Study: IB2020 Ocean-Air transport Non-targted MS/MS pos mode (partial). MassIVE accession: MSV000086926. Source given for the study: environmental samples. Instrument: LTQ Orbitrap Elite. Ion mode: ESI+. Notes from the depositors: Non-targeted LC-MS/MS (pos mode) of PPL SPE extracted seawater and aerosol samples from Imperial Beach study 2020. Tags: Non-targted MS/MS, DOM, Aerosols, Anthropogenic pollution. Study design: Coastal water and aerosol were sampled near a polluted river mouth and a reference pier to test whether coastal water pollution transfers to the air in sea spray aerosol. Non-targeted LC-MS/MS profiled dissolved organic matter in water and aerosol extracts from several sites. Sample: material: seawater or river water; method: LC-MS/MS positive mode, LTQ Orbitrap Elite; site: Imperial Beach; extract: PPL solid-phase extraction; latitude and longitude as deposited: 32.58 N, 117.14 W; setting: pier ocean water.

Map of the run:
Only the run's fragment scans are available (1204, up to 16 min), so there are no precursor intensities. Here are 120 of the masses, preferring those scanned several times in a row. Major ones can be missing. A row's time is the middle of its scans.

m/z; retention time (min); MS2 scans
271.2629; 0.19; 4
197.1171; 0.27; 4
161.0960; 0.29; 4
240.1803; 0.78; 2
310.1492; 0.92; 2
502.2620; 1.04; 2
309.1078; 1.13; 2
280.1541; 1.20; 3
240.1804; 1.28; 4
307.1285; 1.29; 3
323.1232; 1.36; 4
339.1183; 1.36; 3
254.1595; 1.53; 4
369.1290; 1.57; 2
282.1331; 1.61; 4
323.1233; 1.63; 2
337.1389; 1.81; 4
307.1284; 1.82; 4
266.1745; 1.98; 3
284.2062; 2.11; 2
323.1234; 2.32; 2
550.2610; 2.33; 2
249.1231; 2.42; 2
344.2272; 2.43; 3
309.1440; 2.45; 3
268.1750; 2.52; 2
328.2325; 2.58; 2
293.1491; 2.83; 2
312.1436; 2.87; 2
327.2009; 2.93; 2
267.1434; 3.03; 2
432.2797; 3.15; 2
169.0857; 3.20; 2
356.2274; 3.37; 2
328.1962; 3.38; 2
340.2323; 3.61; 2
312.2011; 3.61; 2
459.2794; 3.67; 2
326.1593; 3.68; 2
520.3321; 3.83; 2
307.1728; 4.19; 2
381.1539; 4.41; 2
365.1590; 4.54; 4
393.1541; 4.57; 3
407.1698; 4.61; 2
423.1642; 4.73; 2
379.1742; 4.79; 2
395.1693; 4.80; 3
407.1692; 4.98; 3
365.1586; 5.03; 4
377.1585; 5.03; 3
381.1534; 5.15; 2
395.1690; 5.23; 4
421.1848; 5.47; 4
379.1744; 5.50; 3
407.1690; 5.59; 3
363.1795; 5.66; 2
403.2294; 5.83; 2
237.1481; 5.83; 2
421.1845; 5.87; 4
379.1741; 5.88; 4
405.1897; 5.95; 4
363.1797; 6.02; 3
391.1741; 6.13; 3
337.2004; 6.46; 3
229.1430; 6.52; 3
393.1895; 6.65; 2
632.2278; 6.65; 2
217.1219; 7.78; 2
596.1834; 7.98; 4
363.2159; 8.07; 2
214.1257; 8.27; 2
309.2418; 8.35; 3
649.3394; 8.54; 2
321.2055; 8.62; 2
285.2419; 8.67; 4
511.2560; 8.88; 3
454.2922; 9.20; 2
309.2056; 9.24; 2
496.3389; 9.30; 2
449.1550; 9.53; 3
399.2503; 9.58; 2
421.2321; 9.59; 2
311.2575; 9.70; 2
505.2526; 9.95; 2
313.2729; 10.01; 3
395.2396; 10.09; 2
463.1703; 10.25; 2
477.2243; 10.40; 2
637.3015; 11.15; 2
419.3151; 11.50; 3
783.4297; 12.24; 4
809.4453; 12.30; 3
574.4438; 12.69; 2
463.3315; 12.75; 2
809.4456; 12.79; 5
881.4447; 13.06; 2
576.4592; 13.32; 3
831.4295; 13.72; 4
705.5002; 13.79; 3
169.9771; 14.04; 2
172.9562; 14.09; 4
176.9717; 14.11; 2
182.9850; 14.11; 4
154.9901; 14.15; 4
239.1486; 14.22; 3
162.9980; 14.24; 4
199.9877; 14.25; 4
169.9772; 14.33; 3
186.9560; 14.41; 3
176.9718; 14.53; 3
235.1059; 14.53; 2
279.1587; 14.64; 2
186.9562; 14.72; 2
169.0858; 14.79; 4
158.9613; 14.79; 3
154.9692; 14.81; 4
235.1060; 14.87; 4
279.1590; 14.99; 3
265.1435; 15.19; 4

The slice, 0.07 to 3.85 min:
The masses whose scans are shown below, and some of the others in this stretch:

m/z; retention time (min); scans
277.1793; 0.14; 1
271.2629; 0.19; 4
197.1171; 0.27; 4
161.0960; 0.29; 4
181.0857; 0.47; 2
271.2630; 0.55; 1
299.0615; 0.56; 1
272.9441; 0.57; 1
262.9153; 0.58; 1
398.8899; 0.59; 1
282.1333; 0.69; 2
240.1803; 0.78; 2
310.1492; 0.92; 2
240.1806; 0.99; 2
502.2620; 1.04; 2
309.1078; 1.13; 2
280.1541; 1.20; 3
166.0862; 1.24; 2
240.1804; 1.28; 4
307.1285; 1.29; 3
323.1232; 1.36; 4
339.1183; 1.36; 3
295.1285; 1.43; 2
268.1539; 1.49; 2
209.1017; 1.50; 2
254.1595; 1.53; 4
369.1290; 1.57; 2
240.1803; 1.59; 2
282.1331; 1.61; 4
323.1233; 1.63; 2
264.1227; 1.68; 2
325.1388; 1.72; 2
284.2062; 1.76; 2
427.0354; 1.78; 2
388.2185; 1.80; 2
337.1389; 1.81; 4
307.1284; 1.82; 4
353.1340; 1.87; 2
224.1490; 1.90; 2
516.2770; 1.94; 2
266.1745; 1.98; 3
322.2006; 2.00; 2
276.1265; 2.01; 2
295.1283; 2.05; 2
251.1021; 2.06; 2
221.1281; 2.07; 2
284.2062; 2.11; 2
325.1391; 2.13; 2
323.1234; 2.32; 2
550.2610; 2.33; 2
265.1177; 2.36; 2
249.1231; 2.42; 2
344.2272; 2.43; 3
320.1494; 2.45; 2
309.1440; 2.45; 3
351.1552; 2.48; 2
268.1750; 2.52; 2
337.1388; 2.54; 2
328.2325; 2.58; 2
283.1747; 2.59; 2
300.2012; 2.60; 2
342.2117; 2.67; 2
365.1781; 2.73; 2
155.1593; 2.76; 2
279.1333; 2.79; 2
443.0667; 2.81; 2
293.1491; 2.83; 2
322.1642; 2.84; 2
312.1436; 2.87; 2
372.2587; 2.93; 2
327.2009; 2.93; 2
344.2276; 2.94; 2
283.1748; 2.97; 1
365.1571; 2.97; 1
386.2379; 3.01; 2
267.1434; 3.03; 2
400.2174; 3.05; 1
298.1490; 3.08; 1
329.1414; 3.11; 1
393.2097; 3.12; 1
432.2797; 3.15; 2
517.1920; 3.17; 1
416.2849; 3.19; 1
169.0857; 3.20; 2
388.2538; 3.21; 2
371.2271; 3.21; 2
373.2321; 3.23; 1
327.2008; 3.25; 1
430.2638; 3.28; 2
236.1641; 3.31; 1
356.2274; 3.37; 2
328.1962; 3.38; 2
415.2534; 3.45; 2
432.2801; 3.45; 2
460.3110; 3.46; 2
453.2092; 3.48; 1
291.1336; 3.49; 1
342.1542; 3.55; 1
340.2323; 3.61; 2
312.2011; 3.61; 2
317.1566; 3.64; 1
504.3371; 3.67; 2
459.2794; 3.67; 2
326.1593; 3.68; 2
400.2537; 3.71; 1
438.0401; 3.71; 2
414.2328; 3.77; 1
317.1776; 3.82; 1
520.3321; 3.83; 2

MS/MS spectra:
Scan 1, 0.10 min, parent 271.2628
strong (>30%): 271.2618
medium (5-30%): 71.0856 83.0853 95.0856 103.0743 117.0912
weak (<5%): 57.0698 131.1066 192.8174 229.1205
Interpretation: C17H35O2+; most likely C17H34O2 as [M+H]+. No structure assigned. Estimated probability 0.86.
Possible structures for C17H34O2 [M+H]+ (probability): 0.17 Methyl hexadecanoate, CCCCCCCCCCCCCCCC(=O)OC; 0.04 undecyl hexanoate, CCCCCCCCCCCOC(=O)CCCCC; 0.79 something else

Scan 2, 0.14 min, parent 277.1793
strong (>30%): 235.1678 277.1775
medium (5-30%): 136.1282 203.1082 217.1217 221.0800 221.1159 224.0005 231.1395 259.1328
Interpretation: Losses from the precursor: C2H2O to 235.1678, C4H8 to 221.1159. Best ion formula, uncertain: C17H25O3+. This scan alone may not settle the call.

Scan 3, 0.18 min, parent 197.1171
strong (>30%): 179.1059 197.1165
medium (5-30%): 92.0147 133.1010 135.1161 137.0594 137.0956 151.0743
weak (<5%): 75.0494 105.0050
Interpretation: Losses from the precursor: H2O to 179.1059, C2H6O to 151.0743, C2H4O2 to 137.0956, CH2O2 + H2O to 133.1010. C11H17O3+; most likely C11H16O3 as [M+H]+. No structure assigned. Estimated probability 0.86.
Possible structures for C11H16O3 [M+H]+ (probability): 0.30 Loliolide, CC1(C)CC(O)CC2(C)OC(=O)C=C12; 0.07 CC1(C)CC(O)CC2(C)OC1=CC2=O; 0.06 CC1(C)C=CCC2(C)OC(=O)CC12O (in silico); 0.57 something else

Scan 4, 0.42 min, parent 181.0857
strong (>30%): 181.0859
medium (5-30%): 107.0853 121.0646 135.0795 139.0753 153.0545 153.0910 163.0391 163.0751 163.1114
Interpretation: Losses from the precursor: H2O to 163.0751, C2H4 to 153.0545, C2H2O to 139.0753, CH2O2 to 135.0795. C10H13O3+; most likely C10H12O3 as [M+H]+. No structure assigned. Estimated probability 0.83.
Possible structures for C10H12O3 [M+H]+ (probability): 0.11 COc1ccc(CCC(=O)O)cc1; 0.89 something else

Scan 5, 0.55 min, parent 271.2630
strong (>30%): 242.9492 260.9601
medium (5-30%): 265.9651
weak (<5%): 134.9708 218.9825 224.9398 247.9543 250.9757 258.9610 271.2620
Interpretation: Best ion formula, uncertain: C17H35O2+. This scan alone may not settle the call. Much of the strong signal is not assigned to this ion.

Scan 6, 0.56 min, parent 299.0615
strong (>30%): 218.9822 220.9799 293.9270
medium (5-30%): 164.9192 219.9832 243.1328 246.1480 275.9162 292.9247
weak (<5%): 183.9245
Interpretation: Reads as inorganic or metal-containing ion. Estimated probability 0.80.

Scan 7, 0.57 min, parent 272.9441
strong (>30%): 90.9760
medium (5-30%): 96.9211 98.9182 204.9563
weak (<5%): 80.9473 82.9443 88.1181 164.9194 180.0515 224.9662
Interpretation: Reads as inorganic or metal-containing ion. Estimated probability 0.80.

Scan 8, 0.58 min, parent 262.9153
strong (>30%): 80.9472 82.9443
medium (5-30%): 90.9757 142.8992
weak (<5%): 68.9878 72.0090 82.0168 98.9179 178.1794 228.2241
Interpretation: Reads as inorganic or metal-containing ion. Estimated probability 0.80.

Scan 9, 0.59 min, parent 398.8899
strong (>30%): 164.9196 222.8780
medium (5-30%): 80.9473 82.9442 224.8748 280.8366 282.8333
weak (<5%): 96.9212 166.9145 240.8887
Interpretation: Reads as inorganic or metal-containing ion. Estimated probability 0.80.

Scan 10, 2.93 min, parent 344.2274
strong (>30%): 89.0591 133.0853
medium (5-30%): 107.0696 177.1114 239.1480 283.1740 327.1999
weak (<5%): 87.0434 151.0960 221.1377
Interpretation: Best structure, with high confidence: heptaethylene glycol, OCCOCCOCCOCCOCCOCCOCCO (C14H30O8, [M+NH4]+). Estimated probability 0.96.
Possible structures for C14H30O8 [M+NH4]+ (probability): 0.96 heptaethylene glycol, OCCOCCOCCOCCOCCOCCOCCO; 0.04 something else

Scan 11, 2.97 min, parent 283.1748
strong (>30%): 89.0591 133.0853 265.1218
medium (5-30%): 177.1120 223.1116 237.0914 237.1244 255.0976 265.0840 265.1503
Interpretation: Low-mass fragments fit 133.0853 C6H13O3+, 89.0591 C4H9O2+. Possible markers: 133.0853 (polyethylene glycol unit), 89.0591 (polyethylene glycol unit). No formula scored well. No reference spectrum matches.

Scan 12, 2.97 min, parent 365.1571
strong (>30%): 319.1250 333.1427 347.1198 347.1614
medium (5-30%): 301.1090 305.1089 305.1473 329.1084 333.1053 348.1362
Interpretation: Elutes with scan 10, and the two masses fit one molecule, C14H30O8, as [M+NH4]+ there and [M+K]+ here. Without that clue: No formula scored well. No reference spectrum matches.

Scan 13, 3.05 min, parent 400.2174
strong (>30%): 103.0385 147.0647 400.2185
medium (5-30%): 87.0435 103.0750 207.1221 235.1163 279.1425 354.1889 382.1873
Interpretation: Low-mass fragments fit 147.0647 C6H11O4+, 103.0750 C5H11O2+, 103.0385 C4H7O3+, 87.0435 C4H7O2+. Tentative formulas, best first: C16H34NO10+, score 0.58. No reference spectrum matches.

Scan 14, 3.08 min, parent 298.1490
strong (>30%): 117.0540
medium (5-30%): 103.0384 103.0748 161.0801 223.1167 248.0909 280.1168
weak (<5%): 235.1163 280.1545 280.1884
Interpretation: [M+NH4]+ of C11H20O8; best candidate, uncertain: COC(=O)COCCOCCOCCOCC(=O)O. Estimated probability 0.55. Likely class: Carboxylic acids and derivatives.
Possible structures for C11H20O8 [M+NH4]+ (probability): 0.55 COC(=O)COCCOCCOCCOCC(=O)O; 0.45 something else

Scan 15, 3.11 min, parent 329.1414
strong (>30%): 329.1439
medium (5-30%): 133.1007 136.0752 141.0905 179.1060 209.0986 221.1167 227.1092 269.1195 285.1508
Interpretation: Losses from the precursor: CO2 to 285.1508, C2H4O2 to 269.1195. Low-mass fragments fit 141.0905 C8H13O2+, 136.0752 C8H10NO+, 133.1007 C10H13+. Possible markers: 136.0752 (tyrosine immonium). Tentative formulas, best first: C16H25O5S+, score 0.45. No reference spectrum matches.

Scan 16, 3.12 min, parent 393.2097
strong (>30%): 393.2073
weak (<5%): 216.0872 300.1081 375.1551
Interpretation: Best ion formula, uncertain: C16H34NaO9+. Another ion of the same compound would help confirm this.

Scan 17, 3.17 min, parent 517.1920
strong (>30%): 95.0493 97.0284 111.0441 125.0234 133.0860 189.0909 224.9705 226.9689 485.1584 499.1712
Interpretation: Low-mass fragments fit 111.0441 C6H7O2+, 97.0284 C5H5O2+. No formula scored well. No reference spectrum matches.

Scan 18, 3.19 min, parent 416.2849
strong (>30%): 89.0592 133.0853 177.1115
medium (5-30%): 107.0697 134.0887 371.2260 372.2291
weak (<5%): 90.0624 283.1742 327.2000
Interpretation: Losses from the precursor: C2H7N to 371.2260. C18H42NO9+; most likely C18H38O9 as [M+NH4]+. No structure assigned. Estimated probability 0.84. Likely class: Organooxygen compounds.
Possible structures for C18H38O9 [M+NH4]+ (probability): 0.41 3,6,9,12,15,18,21,24-octaoxahexacosan-1-ol, CCOCCOCCOCCOCCOCCOCCOCCOCCO; 0.59 something else

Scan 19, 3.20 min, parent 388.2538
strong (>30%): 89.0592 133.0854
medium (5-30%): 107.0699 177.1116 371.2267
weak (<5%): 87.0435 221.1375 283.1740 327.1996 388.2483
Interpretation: Losses from the precursor: NH3 to 371.2267. Likely Octaethylene glycol, OCCOCCOCCOCCOCCOCCOCCOCCO (C16H34O9, [M+NH4]+). Estimated probability 0.90.
Possible structures for C16H34O9 [M+NH4]+ (probability): 0.90 Octaethylene glycol, OCCOCCOCCOCCOCCOCCOCCOCCO; 0.10 something else

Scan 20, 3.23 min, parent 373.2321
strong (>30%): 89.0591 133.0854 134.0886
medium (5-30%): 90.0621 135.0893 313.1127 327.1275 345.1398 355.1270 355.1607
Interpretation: Low-mass fragments fit 133.0854 C6H13O3+, 89.0591 C4H9O2+. Possible markers: 133.0854 (polyethylene glycol unit), 89.0591 (polyethylene glycol unit). No formula scored well. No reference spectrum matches.

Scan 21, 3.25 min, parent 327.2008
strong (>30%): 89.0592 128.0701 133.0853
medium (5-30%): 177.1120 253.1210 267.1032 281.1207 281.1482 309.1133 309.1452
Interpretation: Low-mass fragments fit 133.0853 C6H13O3+, 128.0701 C6H10NO2+, 89.0592 C4H9O2+. Possible markers: 133.0853 (polyethylene glycol unit), 89.0592 (polyethylene glycol unit). No formula scored well. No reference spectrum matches.

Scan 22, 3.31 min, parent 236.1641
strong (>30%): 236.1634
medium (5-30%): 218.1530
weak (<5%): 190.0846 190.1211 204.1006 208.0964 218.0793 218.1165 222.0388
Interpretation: Losses from the precursor: H2O to 218.1530, C2H6O to 190.1211. C14H22NO2+; most likely C14H21NO2 as [M+H]+. No structure assigned.

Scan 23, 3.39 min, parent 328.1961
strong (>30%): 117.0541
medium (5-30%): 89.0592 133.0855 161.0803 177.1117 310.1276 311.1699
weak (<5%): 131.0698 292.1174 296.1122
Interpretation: Likely COC(=O)COCCOCCOCCOCCOCCO (C13H26O8, [M+NH4]+). Estimated probability 0.72.
Possible structures for C13H26O8 [M+NH4]+ (probability): 0.72 COC(=O)COCCOCCOCCOCCOCCO; 0.28 something else

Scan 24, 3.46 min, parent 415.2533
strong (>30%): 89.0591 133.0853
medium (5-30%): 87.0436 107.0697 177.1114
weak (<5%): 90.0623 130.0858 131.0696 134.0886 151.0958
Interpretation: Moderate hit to Nonaethylene glycol, OCCOCCOCCOCCOCCOCCOCCOCCOCCO; C18H38O10 as [M+H]+. The formula is firmer than the structure.

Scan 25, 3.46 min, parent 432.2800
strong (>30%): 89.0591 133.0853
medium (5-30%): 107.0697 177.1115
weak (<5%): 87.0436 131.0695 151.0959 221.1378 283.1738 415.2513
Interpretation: Comes out with scan 24, and the two masses fit one molecule, C18H38O10, as [M+H]+ there and [M+NH4]+ here. Likely Nonaethylene glycol, OCCOCCOCCOCCOCCOCCOCCOCCOCCO (C18H38O10, [M+NH4]+). Estimated probability 0.88.
Possible structures for C18H38O10 [M+NH4]+ (probability): 0.88 Nonaethylene glycol, OCCOCCOCCOCCOCCOCCOCCOCCOCCO; 0.12 something else

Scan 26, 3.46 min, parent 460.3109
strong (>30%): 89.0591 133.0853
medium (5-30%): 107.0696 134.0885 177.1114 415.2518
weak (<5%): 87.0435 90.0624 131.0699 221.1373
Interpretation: [M+NH4]+ of C20H42O10; best candidate, uncertain: PEG-10EO, CCOCCOCCOCCOCCOCCOCCOCCOCCOCCO. Estimated probability 0.55.
Possible structures for C20H42O10 [M+NH4]+ (probability): 0.55 PEG-10EO, CCOCCOCCOCCOCCOCCOCCOCCOCCOCCO; 0.45 something else

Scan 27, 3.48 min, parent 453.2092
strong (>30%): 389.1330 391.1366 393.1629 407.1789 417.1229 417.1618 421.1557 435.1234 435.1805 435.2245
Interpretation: Comes out with scan 25, and the two masses fit one molecule, C18H38O10, as [M+NH4]+ there and [M+K]+ here. That would make the ion C18H38KO10+.

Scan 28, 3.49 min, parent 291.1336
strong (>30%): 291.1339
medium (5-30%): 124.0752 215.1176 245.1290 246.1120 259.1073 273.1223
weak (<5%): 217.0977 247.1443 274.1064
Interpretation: Losses from the precursor: NH3 to 274.1064, H2O to 273.1223, CH4O to 259.1073, CH3NO to 246.1120. The ion is C15H19N2O4+. This scan alone may not settle the call.

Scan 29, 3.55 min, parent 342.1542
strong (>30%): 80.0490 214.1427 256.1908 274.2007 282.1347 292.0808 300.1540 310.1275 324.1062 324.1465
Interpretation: Losses from the precursor: CH4O to 310.1275. The ion is C16H24NO7+. This scan alone may not settle the call.

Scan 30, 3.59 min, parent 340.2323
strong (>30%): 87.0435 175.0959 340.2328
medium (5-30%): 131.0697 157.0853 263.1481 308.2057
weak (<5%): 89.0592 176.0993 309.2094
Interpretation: Losses from the precursor: CH4O to 308.2057. Best ion formula, uncertain: C15H34NO7+. This scan alone may not settle the call. Estimated probability 0.73.

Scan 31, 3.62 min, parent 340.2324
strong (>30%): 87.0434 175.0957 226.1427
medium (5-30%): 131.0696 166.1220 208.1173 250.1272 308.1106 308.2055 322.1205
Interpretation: Losses from the precursor: CH4O to 308.2055. Best ion formula, uncertain: C15H34NO7+. This scan alone may not settle the call. Estimated probability 0.75.

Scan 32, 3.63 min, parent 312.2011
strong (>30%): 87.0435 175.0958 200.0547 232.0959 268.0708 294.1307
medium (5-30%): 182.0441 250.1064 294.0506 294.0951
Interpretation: The ion is C13H30NO7+. This scan alone may not settle the call.

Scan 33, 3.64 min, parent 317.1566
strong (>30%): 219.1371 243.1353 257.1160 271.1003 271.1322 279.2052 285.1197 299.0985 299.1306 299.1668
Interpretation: No formula scored well. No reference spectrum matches.

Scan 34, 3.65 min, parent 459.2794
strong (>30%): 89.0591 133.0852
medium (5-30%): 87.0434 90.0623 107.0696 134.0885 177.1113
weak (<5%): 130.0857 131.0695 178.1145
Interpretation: [M+H]+ of C20H42O11; best candidate, uncertain: decaethylene glycol, OCCOCCOCCOCCOCCOCCOCCOCCOCCOCCO. Estimated probability 0.70. Likely class: Organooxygen compounds.
Possible structures for C20H42O11 [M+H]+ (probability): 0.70 decaethylene glycol, OCCOCCOCCOCCOCCOCCOCCOCCOCCOCCO; 0.30 something else

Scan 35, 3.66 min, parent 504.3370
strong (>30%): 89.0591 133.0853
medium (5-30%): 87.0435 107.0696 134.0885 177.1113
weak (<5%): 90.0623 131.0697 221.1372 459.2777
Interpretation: [M+NH4]+ of C22H46O11; best candidate, uncertain: CCOCCOCCOCCOCCOCCOCCOCCOCCOCCOCCO. Estimated probability 0.64.
Possible structures for C22H46O11 [M+NH4]+ (probability): 0.64 CCOCCOCCOCCOCCOCCOCCOCCOCCOCCOCCO; 0.03 OCCOCCOCCOCCOCCCCOCCOCCOCCOCCOCCO; 0.33 something else

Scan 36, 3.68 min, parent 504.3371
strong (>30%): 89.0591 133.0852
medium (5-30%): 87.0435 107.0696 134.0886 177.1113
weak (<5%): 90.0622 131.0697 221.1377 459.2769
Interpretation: [M+NH4]+ of C22H46O11; best candidate, uncertain: CCOCCOCCOCCOCCOCCOCCOCCOCCOCCOCCO. Estimated probability 0.64. Likely class: Organooxygen compounds.
Possible structures for C22H46O11 [M+NH4]+ (probability): 0.64 CCOCCOCCOCCOCCOCCOCCOCCOCCOCCOCCO; 0.03 OCCOCCOCCOCCOCCCCOCCOCCOCCOCCOCCO; 0.33 something else

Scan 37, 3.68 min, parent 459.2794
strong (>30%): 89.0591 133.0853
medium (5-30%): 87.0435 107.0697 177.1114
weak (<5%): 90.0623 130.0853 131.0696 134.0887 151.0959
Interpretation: Likely decaethylene glycol, OCCOCCOCCOCCOCCOCCOCCOCCOCCOCCO (C20H42O11, [M+H]+). Estimated probability 0.70.
Possible structures for C20H42O11 [M+H]+ (probability): 0.70 decaethylene glycol, OCCOCCOCCOCCOCCOCCOCCOCCOCCOCCO; 0.30 something else

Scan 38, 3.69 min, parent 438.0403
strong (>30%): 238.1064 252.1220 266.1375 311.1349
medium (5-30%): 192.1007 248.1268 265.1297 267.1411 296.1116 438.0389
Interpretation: No formula scored well. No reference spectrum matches.

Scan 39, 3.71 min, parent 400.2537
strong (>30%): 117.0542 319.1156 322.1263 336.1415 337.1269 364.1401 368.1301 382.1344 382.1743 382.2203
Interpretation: C17H38NO9+; most likely C17H34O9 as [M+NH4]+. No structure assigned.

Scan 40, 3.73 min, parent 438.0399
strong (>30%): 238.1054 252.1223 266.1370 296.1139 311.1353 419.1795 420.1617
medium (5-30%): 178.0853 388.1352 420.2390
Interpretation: No formula scored well. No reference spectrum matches.

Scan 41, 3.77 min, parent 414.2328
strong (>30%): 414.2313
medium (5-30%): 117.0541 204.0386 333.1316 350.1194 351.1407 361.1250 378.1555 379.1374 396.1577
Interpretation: The ion is C17H36NO10+. This scan alone may not settle the call.

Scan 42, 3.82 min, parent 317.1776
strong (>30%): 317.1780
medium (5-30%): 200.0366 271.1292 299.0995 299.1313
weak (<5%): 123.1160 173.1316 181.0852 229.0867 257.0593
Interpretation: Best ion formula, uncertain: C16H29O4S+. Another ion of the same compound would help confirm this.

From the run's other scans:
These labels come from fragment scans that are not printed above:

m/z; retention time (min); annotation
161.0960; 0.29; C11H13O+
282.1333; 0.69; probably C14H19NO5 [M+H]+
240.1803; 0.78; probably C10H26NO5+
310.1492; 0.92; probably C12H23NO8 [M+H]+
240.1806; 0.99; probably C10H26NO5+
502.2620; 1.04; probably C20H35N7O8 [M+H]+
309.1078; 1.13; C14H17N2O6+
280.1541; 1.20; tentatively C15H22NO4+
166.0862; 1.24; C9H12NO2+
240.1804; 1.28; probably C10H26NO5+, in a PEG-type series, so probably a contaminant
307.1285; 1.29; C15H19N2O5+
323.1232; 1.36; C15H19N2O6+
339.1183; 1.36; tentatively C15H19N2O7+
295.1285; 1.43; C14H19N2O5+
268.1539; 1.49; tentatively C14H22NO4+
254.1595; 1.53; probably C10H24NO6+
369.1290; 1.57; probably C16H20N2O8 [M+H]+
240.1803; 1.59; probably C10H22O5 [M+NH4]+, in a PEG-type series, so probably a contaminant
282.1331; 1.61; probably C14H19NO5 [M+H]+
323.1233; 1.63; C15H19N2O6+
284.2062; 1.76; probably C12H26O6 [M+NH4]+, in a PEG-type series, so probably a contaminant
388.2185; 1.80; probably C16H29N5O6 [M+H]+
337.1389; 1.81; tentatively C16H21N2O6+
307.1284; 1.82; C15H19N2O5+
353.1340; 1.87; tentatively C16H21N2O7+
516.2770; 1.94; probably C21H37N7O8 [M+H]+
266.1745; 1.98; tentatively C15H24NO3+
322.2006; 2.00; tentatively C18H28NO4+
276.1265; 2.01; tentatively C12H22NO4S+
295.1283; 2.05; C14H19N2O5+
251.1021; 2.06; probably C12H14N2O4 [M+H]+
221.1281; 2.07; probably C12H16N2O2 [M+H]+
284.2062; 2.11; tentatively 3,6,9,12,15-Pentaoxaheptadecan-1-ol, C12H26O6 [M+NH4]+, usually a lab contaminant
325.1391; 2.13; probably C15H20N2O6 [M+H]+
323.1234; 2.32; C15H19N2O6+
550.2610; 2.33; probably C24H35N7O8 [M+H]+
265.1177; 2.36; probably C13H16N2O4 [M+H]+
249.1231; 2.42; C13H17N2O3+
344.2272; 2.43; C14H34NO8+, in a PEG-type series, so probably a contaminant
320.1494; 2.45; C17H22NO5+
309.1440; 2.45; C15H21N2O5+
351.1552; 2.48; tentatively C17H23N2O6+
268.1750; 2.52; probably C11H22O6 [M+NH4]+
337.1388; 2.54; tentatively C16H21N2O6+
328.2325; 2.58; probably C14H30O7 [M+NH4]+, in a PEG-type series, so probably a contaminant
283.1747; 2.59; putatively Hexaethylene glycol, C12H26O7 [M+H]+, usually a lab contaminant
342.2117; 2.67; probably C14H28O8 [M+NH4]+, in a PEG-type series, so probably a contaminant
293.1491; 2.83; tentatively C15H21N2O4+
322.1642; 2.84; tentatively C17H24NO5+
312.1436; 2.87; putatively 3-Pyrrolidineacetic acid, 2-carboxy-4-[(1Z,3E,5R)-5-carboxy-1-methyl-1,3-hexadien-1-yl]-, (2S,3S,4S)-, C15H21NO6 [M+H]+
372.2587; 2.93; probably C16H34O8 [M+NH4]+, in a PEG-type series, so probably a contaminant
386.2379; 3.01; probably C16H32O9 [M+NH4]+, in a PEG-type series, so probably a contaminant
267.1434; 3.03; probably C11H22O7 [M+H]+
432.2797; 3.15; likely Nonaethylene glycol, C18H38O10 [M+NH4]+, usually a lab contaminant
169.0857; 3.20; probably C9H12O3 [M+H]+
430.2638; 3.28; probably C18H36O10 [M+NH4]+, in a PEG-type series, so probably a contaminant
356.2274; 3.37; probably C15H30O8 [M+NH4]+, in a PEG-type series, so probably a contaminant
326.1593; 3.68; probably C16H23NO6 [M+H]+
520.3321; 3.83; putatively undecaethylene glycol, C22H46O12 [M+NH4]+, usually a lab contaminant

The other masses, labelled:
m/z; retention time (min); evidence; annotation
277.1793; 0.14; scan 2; tentatively C17H25O3+
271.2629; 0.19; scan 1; probably C17H34O2 [M+H]+
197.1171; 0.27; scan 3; probably C11H16O3 [M+H]+
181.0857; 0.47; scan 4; probably C10H12O3 [M+H]+
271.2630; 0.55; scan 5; tentatively C17H35O2+ (the spectrum may be mixed)
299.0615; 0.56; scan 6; probably an inorganic or metal-containing ion
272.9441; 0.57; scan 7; probably an inorganic or metal-containing ion
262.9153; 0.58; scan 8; probably an inorganic or metal-containing ion
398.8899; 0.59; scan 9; probably an inorganic or metal-containing ion
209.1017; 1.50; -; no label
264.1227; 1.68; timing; probably [M+H-H2O]+ of the molecule that gives 282.1331 (C14H19NO5)
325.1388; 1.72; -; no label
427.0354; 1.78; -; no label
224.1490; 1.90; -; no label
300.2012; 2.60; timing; probably [M+NH4]+ of the molecule that gives 283.1747 (putatively Hexaethylene glycol), usually a lab contaminant
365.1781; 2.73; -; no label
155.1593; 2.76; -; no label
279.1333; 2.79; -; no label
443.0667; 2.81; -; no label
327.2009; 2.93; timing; probably [M+H]+ of the molecule that gives 344.2276 (heptaethylene glycol), usually a lab contaminant
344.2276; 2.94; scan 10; heptaethylene glycol, C14H30O8 [M+NH4]+, usually a lab contaminant
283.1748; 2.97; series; probably an ethoxylated polymer, in a series with steps of C2H4O
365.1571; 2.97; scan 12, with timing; probably [M+K]+ of the molecule that gives 344.2276 (heptaethylene glycol), usually a lab contaminant
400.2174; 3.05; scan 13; no label
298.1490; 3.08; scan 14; tentatively COC(=O)COCCOCCOCCOCC(=O)O, C11H20O8 [M+NH4]+, usually a lab contaminant
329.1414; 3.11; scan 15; no label
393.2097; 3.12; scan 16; tentatively C16H34NaO9+
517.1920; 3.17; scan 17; no label
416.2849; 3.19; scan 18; probably C18H38O9 [M+NH4]+, in a PEG-type series, so probably a contaminant
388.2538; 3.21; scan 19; likely Octaethylene glycol, C16H34O9 [M+NH4]+, usually a lab contaminant
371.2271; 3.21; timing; probably [M+H]+ of the molecule that gives 388.2538 (likely Octaethylene glycol), usually a lab contaminant
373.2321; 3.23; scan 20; no label
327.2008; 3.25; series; probably an ethoxylated polymer, in a series with steps of C2H4O
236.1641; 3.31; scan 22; probably C14H21NO2 [M+H]+
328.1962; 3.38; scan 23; likely COC(=O)COCCOCCOCCOCCOCCO, C13H26O8 [M+NH4]+, usually a lab contaminant
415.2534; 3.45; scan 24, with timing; probably [M+H]+ of the molecule that gives 432.2801 (likely Nonaethylene glycol), usually a lab contaminant
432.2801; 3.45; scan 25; likely Nonaethylene glycol, C18H38O10 [M+NH4]+, usually a lab contaminant
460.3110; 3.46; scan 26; tentatively PEG-10EO, C20H42O10 [M+NH4]+, usually a lab contaminant
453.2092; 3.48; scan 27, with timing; probably [M+K]+ of the molecule that gives 432.2801 (likely Nonaethylene glycol), usually a lab contaminant
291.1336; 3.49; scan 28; probably C15H19N2O4+
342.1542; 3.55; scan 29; probably C16H24NO7+
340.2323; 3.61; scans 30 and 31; tentatively C15H34NO7+
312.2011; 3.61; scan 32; probably C13H30NO7+, in a PEG-type series, so probably a contaminant
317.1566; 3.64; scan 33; no label
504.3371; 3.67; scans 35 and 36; tentatively CCOCCOCCOCCOCCOCCOCCOCCOCCOCCOCCO, C22H46O11 [M+NH4]+, usually a lab contaminant
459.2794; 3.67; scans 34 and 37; likely decaethylene glycol, C20H42O11 [M+H]+, usually a lab contaminant
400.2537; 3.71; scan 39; probably C17H34O9 [M+NH4]+, in a PEG-type series, so probably a contaminant
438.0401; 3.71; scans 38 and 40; no label
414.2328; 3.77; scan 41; probably C17H36NO10+
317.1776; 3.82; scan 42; tentatively C16H29O4S+

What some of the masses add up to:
- At 1.61 min, 2 masses probably come from one molecule, C14H19NO5: 282.1331 [M+H]+ and 264.1227 [M+H-H2O]+.
- At 2.59 min, 2 masses probably come from one molecule, putatively Hexaethylene glycol (C12H26O7), usually a lab contaminant: 283.1747 [M+H]+ and 300.2012 [M+NH4]+.
- At 2.94 min, 3 masses probably come from one molecule, heptaethylene glycol (C14H30O8), usually a lab contaminant: 344.2276 [M+NH4]+, 327.2009 [M+H]+ and 365.1571 [M+K]+.
- At 3.21 min, 2 masses probably come from one molecule, likely Octaethylene glycol (C16H34O9), usually a lab contaminant: 388.2538 [M+NH4]+ and 371.2271 [M+H]+.
- At 3.45 min, 3 masses probably come from one molecule, likely Nonaethylene glycol (C18H38O10), usually a lab contaminant: 432.2801 [M+NH4]+, 415.2534 [M+H]+ and 453.2092 [M+K]+.